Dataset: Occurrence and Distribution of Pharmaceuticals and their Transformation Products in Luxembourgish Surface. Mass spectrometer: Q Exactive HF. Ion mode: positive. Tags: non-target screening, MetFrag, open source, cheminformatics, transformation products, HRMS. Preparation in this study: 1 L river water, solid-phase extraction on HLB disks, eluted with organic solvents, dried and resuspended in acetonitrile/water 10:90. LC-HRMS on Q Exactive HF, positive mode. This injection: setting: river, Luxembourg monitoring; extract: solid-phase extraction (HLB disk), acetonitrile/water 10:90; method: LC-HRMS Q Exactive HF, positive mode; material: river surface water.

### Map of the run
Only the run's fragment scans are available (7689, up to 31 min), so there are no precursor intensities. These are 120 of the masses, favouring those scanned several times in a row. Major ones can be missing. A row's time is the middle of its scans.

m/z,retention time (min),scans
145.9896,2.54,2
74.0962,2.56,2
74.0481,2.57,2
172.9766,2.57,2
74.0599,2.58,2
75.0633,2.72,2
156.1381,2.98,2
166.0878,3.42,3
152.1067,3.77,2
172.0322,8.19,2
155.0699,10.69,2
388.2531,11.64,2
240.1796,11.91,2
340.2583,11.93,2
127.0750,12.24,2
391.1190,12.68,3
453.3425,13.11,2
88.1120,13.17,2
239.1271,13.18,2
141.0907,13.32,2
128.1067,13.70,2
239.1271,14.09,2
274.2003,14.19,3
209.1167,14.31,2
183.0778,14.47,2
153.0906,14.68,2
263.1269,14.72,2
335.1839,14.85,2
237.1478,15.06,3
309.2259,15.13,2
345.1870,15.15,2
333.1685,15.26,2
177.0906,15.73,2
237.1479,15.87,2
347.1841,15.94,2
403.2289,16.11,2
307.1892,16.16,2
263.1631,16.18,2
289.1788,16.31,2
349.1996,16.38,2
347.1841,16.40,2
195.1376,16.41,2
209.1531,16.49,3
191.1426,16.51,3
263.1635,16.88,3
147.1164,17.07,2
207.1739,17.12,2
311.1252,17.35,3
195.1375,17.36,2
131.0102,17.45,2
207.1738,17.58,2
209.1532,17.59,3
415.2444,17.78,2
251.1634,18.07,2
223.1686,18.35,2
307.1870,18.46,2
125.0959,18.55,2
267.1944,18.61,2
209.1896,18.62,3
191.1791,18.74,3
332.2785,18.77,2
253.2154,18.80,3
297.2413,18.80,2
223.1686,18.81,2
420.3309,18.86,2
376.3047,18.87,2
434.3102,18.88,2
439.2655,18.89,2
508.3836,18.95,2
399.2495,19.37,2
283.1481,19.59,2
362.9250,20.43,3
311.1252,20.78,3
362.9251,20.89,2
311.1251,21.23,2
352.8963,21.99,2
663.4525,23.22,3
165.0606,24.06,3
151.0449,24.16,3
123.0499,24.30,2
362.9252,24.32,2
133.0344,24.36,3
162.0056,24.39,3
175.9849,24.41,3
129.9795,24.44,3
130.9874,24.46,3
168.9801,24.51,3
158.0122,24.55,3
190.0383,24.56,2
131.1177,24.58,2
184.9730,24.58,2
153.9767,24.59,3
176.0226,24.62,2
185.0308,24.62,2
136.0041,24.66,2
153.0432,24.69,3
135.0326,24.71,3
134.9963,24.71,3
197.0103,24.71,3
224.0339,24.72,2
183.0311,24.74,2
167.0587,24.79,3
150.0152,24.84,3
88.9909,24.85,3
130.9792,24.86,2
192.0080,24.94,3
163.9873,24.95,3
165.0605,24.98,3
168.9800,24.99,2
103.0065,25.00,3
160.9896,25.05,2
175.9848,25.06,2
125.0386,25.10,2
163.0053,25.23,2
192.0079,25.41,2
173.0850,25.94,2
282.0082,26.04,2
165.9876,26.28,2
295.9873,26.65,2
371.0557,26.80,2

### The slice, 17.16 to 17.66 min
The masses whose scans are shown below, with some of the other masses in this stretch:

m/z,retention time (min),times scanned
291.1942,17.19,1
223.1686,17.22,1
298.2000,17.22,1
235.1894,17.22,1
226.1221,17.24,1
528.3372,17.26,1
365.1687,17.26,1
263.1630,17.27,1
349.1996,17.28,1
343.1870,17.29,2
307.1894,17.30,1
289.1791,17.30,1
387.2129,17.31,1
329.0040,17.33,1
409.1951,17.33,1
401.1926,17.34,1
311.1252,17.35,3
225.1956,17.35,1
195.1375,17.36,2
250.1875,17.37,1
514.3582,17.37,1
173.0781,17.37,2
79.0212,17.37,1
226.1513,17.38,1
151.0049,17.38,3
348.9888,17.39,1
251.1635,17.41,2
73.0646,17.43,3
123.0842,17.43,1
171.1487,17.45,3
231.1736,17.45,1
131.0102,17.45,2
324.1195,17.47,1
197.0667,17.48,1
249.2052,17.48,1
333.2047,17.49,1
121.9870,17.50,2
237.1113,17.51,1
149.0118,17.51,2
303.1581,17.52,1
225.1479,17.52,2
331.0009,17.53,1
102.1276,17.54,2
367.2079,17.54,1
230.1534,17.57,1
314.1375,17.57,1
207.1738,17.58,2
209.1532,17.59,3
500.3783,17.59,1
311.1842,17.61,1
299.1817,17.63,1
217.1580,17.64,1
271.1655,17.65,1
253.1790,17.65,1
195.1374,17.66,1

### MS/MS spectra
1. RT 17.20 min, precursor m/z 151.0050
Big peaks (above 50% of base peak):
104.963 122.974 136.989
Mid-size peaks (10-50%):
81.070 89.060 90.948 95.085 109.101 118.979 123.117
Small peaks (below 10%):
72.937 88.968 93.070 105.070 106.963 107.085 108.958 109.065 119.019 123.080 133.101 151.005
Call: Reads as inorganic or metal-containing ion. (p = 0.80)

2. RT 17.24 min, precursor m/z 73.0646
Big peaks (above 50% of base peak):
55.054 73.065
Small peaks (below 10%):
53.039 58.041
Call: Likely formula C4H8O ([M+H]+, ion C4H9O+). (p = 0.95).
Peak assignments: m/z 55.054 C4H7+ loss of H2O; m/z 73.065 C4H9O+ (precursor)
Chance of each structure for C4H8O [M+H]+: Butanone, CCC(C)=O 0.47; 2-methylpropanal, CC(C)C=O 0.11; something else 0.42

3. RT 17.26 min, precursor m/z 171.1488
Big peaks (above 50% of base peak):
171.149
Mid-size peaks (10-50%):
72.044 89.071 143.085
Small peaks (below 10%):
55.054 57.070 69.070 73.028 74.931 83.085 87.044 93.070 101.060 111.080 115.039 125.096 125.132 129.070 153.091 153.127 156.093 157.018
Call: Tentatively 3-Cyclohexyl-1,1-dimethylurea, CN(C)C(=O)NC1CCCCC1 or a related isomer (C9H18N2O, [M+H]+). (p = 0.51).
Peak assignments: m/z 55.054 C4H7+; m/z 57.070 C4H9+; m/z 69.070 C5H9+; m/z 72.044 C3H6NO+ loss of C6H13N; m/z 83.085 C6H11+ loss of C3H8N2O; m/z 89.071 C3H9N2O+ loss of C6H10; m/z 111.080 C7H11O+ loss of C2H8N2; m/z 125.096 C8H13O+ loss of CH6N2; m/z 171.149 C9H19N2O+ (precursor)
Chance of each structure for C9H18N2O [M+H]+: 3-Cyclohexyl-1,1-dimethylurea, CN(C)C(=O)NC1CCCCC1 0.32; something else 0.68

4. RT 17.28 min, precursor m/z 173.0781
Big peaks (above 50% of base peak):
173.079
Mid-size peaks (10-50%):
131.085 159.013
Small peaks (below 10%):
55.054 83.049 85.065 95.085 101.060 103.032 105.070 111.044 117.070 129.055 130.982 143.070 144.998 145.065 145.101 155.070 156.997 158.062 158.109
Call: Fragments with one fitting formula: 129.055 C6H9O3+, 101.060 C5H9O2+. Formula: undetermined. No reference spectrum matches.

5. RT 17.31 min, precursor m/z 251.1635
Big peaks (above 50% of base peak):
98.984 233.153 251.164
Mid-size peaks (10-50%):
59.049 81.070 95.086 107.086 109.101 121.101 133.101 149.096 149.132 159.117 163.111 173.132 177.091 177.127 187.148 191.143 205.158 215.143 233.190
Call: Likely formula C15H22O3 ([M+H]+, ion C15H23O3+). (p = 0.91).
Peak assignments: m/z 59.049 C3H7O+; m/z 81.070 C6H9+; m/z 95.086 C7H11+; m/z 107.086 C8H11+; m/z 109.101 C8H13+; m/z 121.101 C9H13+; m/z 133.101 C10H13+; m/z 149.096 C10H13O+; m/z 149.132 C11H17+; m/z 159.117 C12H15+ loss of C3H8O3; m/z 163.111 C11H15O+ loss of C4H8O2; m/z 173.132 C13H17+ loss of C2H6O3; m/z 177.091 C11H13O2+ loss of C4H10O; m/z 177.127 C12H17O+ loss of C3H6O2; m/z 187.148 C14H19+ loss of CH2O2 + H2O; m/z 191.143 C13H19O+ loss of C2H4O2; m/z 205.158 C14H21O+ loss of CH2O2; m/z 215.143 C15H19O+ loss of 2 H2O; m/z 233.153 C15H21O2+ loss of H2O; m/z 251.164 C15H23O3+ (precursor)

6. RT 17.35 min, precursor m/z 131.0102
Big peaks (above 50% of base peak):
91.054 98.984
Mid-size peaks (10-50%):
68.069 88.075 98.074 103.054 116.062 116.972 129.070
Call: Reads as inorganic or metal-containing ion. A better scan would help confirm this. (p = 0.78)

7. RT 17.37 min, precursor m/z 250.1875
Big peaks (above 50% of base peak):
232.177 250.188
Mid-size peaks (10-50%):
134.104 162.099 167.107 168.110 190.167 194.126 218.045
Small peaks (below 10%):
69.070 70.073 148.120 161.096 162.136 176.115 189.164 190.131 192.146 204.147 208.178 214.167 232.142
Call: Losses from the precursor: H2O to 232.177, C4H8 to 194.126, C2H4O2 to 190.167. Fragments with one fitting formula: 69.070 C5H9+. Formula: undetermined. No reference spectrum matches.

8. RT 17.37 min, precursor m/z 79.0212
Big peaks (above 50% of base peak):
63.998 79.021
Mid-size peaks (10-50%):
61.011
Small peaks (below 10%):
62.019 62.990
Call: [M+H]+ of C2H6OS: Dimethyl sulfoxide, C[S+](C)[O-]. (p = 0.90).
Peak assignments: m/z 61.011 C2H5S+ loss of H2O; m/z 79.021 C2H7OS+ (precursor)
Chance of each structure for C2H6OS [M+H]+: Dimethyl sulfoxide, C[S+](C)[O-] 0.90; something else 0.10

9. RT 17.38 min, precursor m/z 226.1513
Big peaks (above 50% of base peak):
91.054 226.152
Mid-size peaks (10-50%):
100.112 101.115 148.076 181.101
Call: Ion formula probably C13H21O3+. What was isolated is the M+1 isotope of that ion. (p = 0.54)

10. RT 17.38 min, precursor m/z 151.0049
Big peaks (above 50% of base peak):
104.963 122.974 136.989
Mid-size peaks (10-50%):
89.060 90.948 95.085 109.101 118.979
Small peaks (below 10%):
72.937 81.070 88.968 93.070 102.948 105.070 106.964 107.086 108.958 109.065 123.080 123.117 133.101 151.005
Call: Reads as inorganic or metal-containing ion. (p = 0.80)

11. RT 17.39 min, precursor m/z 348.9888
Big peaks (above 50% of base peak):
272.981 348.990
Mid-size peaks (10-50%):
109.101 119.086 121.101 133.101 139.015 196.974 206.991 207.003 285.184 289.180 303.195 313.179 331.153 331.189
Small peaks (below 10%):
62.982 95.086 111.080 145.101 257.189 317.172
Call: Likely Tris(1-chloro-2-propyl)phosphate, CC(CCl)OP(=O)(OC(C)CCl)OC(C)CCl or a close isomer (C9H18Cl3O4P, [M+Na]+). (p = 0.79).
Peak assignments: m/z 95.086 C7H11+; m/z 109.101 C8H13+; m/z 111.080 C7H11O+; m/z 119.086 C9H11+; m/z 121.101 C9H13+; m/z 348.990 C9H18Cl3NaO4P+ (precursor)
Chance of each structure for C9H18Cl3O4P [M+Na]+: Tris(1-chloro-2-propyl)phosphate, CC(CCl)OP(=O)(OC(C)CCl)OC(C)CCl 0.35; Tris(3-chloropropyl) phosphate, O=P(OCCCCl)(OCCCCl)OCCCCl 0.07; Tris(2-chloropropyl) phosphate, CC(Cl)COP(=O)(OCC(C)Cl)OCC(C)Cl 0.05; something else 0.53

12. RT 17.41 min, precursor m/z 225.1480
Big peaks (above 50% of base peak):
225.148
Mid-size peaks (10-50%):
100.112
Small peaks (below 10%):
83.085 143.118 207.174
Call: Ion formula C13H21O3+; adduct and structure open. A better scan would help confirm this.

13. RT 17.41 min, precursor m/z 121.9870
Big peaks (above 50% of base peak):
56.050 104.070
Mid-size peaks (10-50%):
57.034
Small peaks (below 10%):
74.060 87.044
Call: Reads as inorganic or metal-containing ion. A better scan would help confirm this. (p = 0.77)

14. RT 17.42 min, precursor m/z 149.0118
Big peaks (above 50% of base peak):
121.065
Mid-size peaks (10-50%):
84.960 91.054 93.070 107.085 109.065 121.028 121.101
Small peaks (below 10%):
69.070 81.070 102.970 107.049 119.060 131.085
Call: Formula: undetermined. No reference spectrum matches.

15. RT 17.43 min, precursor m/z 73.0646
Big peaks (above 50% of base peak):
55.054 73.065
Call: Likely formula C4H8O ([M+H]+, ion C4H9O+). (p = 0.95).
Peak assignments: m/z 55.054 C4H7+ loss of H2O; m/z 73.065 C4H9O+ (precursor)
Chance of each structure for C4H8O [M+H]+: Butanone, CCC(C)=O 0.47; 2-methylpropanal, CC(C)C=O 0.11; something else 0.42

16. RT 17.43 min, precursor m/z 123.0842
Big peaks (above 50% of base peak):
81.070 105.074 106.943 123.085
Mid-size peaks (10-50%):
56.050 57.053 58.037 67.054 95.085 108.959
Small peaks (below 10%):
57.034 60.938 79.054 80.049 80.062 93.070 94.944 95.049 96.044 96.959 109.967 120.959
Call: Losses from the precursor: H2O to 105.074. Formula: undetermined. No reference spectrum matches.

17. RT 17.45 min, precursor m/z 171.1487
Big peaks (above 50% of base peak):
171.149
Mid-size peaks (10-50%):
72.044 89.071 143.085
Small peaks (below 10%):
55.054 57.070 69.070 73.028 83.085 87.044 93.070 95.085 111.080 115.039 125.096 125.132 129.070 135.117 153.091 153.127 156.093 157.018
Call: Tentatively 3-Cyclohexyl-1,1-dimethylurea, CN(C)C(=O)NC1CCCCC1 or a related isomer (C9H18N2O, [M+H]+). (p = 0.51).
Peak assignments: m/z 55.054 C4H7+; m/z 57.070 C4H9+; m/z 69.070 C5H9+; m/z 72.044 C3H6NO+ loss of C6H13N; m/z 83.085 C6H11+ loss of C3H8N2O; m/z 89.071 C3H9N2O+ loss of C6H10; m/z 93.070 C7H9+; m/z 111.080 C7H11O+ loss of C2H8N2; m/z 125.096 C8H13O+ loss of CH6N2; m/z 171.149 C9H19N2O+ (precursor)
Chance of each structure for C9H18N2O [M+H]+: 3-Cyclohexyl-1,1-dimethylurea, CN(C)C(=O)NC1CCCCC1 0.32; something else 0.68

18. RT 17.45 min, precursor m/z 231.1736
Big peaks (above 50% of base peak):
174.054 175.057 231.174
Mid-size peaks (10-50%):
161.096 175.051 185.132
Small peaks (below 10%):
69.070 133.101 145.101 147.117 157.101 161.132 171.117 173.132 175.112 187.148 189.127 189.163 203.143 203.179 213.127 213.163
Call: Ion formula C16H23O+; adduct and structure open. A better scan would help confirm this.

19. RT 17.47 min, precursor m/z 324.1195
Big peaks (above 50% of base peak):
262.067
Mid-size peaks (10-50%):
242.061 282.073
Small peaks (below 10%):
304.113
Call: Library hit: Flutolanil; C17H16F3NO2; [M+H]+; CC(C)Oc1cccc(NC(=O)c2ccccc2C(F)(F)F)c1.
Peak assignments: m/z 262.067 C14H10F2NO2+ loss of C3H7F; m/z 282.073 C14H11F3NO2+ loss of C3H6; m/z 304.113 C17H16F2NO2+ loss of HF

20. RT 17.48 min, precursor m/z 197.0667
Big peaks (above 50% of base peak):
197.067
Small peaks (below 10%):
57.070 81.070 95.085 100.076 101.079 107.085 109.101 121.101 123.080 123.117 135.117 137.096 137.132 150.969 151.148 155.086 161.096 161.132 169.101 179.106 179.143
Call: Fragments with one fitting formula: 123.080 C8H11O+, 100.076 C5H10NO+, 81.070 C6H9+. Formula: undetermined. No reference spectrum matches.

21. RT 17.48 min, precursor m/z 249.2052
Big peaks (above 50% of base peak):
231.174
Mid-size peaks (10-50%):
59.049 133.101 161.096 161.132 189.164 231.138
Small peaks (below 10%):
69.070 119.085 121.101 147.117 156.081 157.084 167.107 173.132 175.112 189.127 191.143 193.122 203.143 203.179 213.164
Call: Fragments with one fitting formula: 59.049 C3H7O+. Formula: undetermined. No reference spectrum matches.

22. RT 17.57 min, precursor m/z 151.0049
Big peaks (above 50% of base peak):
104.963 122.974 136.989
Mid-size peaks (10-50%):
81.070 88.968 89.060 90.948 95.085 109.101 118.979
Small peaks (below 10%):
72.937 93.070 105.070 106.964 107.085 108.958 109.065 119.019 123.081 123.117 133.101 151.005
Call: Reads as inorganic or metal-containing ion. (p = 0.80)

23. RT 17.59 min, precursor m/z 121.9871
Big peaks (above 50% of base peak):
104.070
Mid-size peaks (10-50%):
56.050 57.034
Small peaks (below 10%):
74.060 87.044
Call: Reads as inorganic or metal-containing ion. A better scan would help confirm this. (p = 0.77)

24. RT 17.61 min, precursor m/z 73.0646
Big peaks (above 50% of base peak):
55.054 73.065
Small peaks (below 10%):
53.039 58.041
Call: Likely formula C4H8O ([M+H]+, ion C4H9O+). (p = 0.95).
Peak assignments: m/z 55.054 C4H7+ loss of H2O; m/z 73.065 C4H9O+ (precursor)
Chance of each structure for C4H8O [M+H]+: Butanone, CCC(C)=O 0.47; 2-methylpropanal, CC(C)C=O 0.11; something else 0.42

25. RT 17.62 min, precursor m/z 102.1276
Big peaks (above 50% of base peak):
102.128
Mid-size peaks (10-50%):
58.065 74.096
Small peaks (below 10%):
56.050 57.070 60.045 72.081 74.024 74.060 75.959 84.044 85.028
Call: Tentatively Triethylamine, CCN(CC)CC (C6H15N, [M+H]+). (p = 0.56).
Peak assignments: m/z 57.070 C4H9+ loss of C2H7N; m/z 58.065 C3H8N+ loss of C3H8; m/z 72.081 C4H10N+ loss of C2H6; m/z 74.096 C4H12N+ loss of C2H4; m/z 102.128 C6H16N+ (precursor)
Chance of each structure for C6H15N [M+H]+: Triethylamine, CCN(CC)CC 0.56; something else 0.44

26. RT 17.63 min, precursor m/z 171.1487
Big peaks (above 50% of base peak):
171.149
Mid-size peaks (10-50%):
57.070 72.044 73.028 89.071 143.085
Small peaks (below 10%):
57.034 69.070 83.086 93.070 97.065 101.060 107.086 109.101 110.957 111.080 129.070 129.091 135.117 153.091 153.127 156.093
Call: Tentatively 3-Cyclohexyl-1,1-dimethylurea, CN(C)C(=O)NC1CCCCC1 or a related isomer (C9H18N2O, [M+H]+). (p = 0.50).
Peak assignments: m/z 57.034 C3H5O+; m/z 57.070 C4H9+; m/z 69.070 C5H9+; m/z 72.044 C3H6NO+ loss of C6H13N; m/z 83.086 C6H11+ loss of C3H8N2O; m/z 89.071 C3H9N2O+ loss of C6H10; m/z 93.070 C7H9+; m/z 97.065 C6H9O+ loss of C3H10N2; m/z 107.086 C8H11+; m/z 109.101 C8H13+ loss of CH6N2O; m/z 111.080 C7H11O+ loss of C2H8N2; m/z 171.149 C9H19N2O+ (precursor)
Chance of each structure for C9H18N2O [M+H]+: 3-Cyclohexyl-1,1-dimethylurea, CN(C)C(=O)NC1CCCCC1 0.32; something else 0.68

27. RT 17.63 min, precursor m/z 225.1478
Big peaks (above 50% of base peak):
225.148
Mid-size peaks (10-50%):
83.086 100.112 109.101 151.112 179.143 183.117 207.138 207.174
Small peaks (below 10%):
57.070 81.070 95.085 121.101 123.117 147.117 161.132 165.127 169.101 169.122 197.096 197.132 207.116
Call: Ion formula probably C13H21O3+. (p = 0.88).
Peak assignments: m/z 57.070 C4H9+; m/z 81.070 C6H9+; m/z 83.086 C6H11+; m/z 95.085 C7H11+; m/z 109.101 C8H13+; m/z 121.101 C9H13+; m/z 123.117 C9H15+; m/z 147.117 C11H15+ loss of C2H6O3; m/z 151.112 C10H15O+ loss of C3H6O2; m/z 161.132 C12H17+ loss of CH2O2 + H2O; m/z 165.127 C11H17O+ loss of C2H4O2; m/z 169.122 C10H17O2+ loss of C3H4O; m/z 179.143 C12H19O+ loss of CH2O2; m/z 207.138 C13H19O2+ loss of H2O; m/z 225.148 C13H21O3+ (precursor)

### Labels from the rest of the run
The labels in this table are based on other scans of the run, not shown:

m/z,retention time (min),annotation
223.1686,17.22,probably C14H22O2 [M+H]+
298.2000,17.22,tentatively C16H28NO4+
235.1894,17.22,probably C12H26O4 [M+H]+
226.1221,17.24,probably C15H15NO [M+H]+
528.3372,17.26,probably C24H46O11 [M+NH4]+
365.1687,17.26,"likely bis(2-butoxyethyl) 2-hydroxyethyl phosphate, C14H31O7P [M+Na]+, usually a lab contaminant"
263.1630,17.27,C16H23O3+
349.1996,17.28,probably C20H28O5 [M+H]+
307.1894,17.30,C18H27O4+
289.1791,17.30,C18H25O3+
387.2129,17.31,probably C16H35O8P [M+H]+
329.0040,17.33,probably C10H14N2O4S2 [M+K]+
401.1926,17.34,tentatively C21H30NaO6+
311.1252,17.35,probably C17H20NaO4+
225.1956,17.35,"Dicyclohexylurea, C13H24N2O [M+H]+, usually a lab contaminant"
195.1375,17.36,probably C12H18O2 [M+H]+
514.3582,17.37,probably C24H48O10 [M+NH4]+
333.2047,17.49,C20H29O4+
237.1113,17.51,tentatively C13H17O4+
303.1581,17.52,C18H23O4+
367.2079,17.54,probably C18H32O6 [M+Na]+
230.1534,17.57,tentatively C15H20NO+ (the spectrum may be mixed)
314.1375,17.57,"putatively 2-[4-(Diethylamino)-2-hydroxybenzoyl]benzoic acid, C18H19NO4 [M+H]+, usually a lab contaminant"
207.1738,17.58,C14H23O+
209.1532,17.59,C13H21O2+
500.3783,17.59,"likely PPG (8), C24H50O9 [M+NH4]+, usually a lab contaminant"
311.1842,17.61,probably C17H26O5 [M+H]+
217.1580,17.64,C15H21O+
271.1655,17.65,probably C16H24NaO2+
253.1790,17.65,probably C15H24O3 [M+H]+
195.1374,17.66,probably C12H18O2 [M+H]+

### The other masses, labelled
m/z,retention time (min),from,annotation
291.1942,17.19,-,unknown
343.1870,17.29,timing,"probably [M+H]+ of the molecule that gives 365.1687 (likely bis(2-butoxyethyl) 2-hydroxyethyl phosphate), usually a lab contaminant"
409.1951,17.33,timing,probably [M+Na]+ of the molecule that gives 387.2129 (C16H35O8P)
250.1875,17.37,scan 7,unknown
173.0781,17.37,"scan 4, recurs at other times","unknown (perhaps background, or a peak's tail)"
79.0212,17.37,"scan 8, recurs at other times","Dimethyl sulfoxide, C2H6OS [M+H]+, usually a lab contaminant (perhaps background, or a peak's tail)"
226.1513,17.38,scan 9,perhaps an isotope peak of C13H21O3+
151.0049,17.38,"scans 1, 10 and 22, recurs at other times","probably an inorganic or metal-containing ion (perhaps background, or a peak's tail)"
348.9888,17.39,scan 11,"likely Tris(1-chloro-2-propyl)phosphate or an isomer, C9H18Cl3O4P [M+Na]+, usually a lab contaminant"
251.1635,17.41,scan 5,probably C15H22O3 [M+H]+
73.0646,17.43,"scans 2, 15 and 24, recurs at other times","probably C4H8O [M+H]+ (perhaps background, or a peak's tail)"
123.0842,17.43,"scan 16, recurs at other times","unknown (perhaps background, or a peak's tail)"
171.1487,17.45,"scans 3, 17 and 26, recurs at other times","tentatively 3-Cyclohexyl-1,1-dimethylurea or an isomer, C9H18N2O [M+H]+ (perhaps background, or a peak's tail)"
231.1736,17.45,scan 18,probably C16H23O+
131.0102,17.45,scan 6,probably an inorganic or metal-containing ion
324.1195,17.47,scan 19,"putatively Flutolanil, C17H16F3NO2 [M+H]+"
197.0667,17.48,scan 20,unknown
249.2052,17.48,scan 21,unknown
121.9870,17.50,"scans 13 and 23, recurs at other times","probably an inorganic or metal-containing ion (perhaps background, or a peak's tail)"
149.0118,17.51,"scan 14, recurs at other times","unknown (perhaps background, or a peak's tail)"
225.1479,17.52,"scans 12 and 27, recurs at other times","probably C13H21O3+ (perhaps background, or a peak's tail)"
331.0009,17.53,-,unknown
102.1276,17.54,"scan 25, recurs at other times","tentatively Triethylamine, C6H15N [M+H]+, usually a lab contaminant (perhaps background, or a peak's tail)"
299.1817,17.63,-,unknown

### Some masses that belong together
- At 17.26 min, 2 masses probably come from one molecule, likely bis(2-butoxyethyl) 2-hydroxyethyl phosphate (C14H31O7P), usually a lab contaminant: 365.1687 [M+Na]+ and 343.1870 [M+H]+.
- At 17.31 min, 2 masses probably come from one molecule, C16H35O8P: 387.2129 [M+H]+ and 409.1951 [M+Na]+.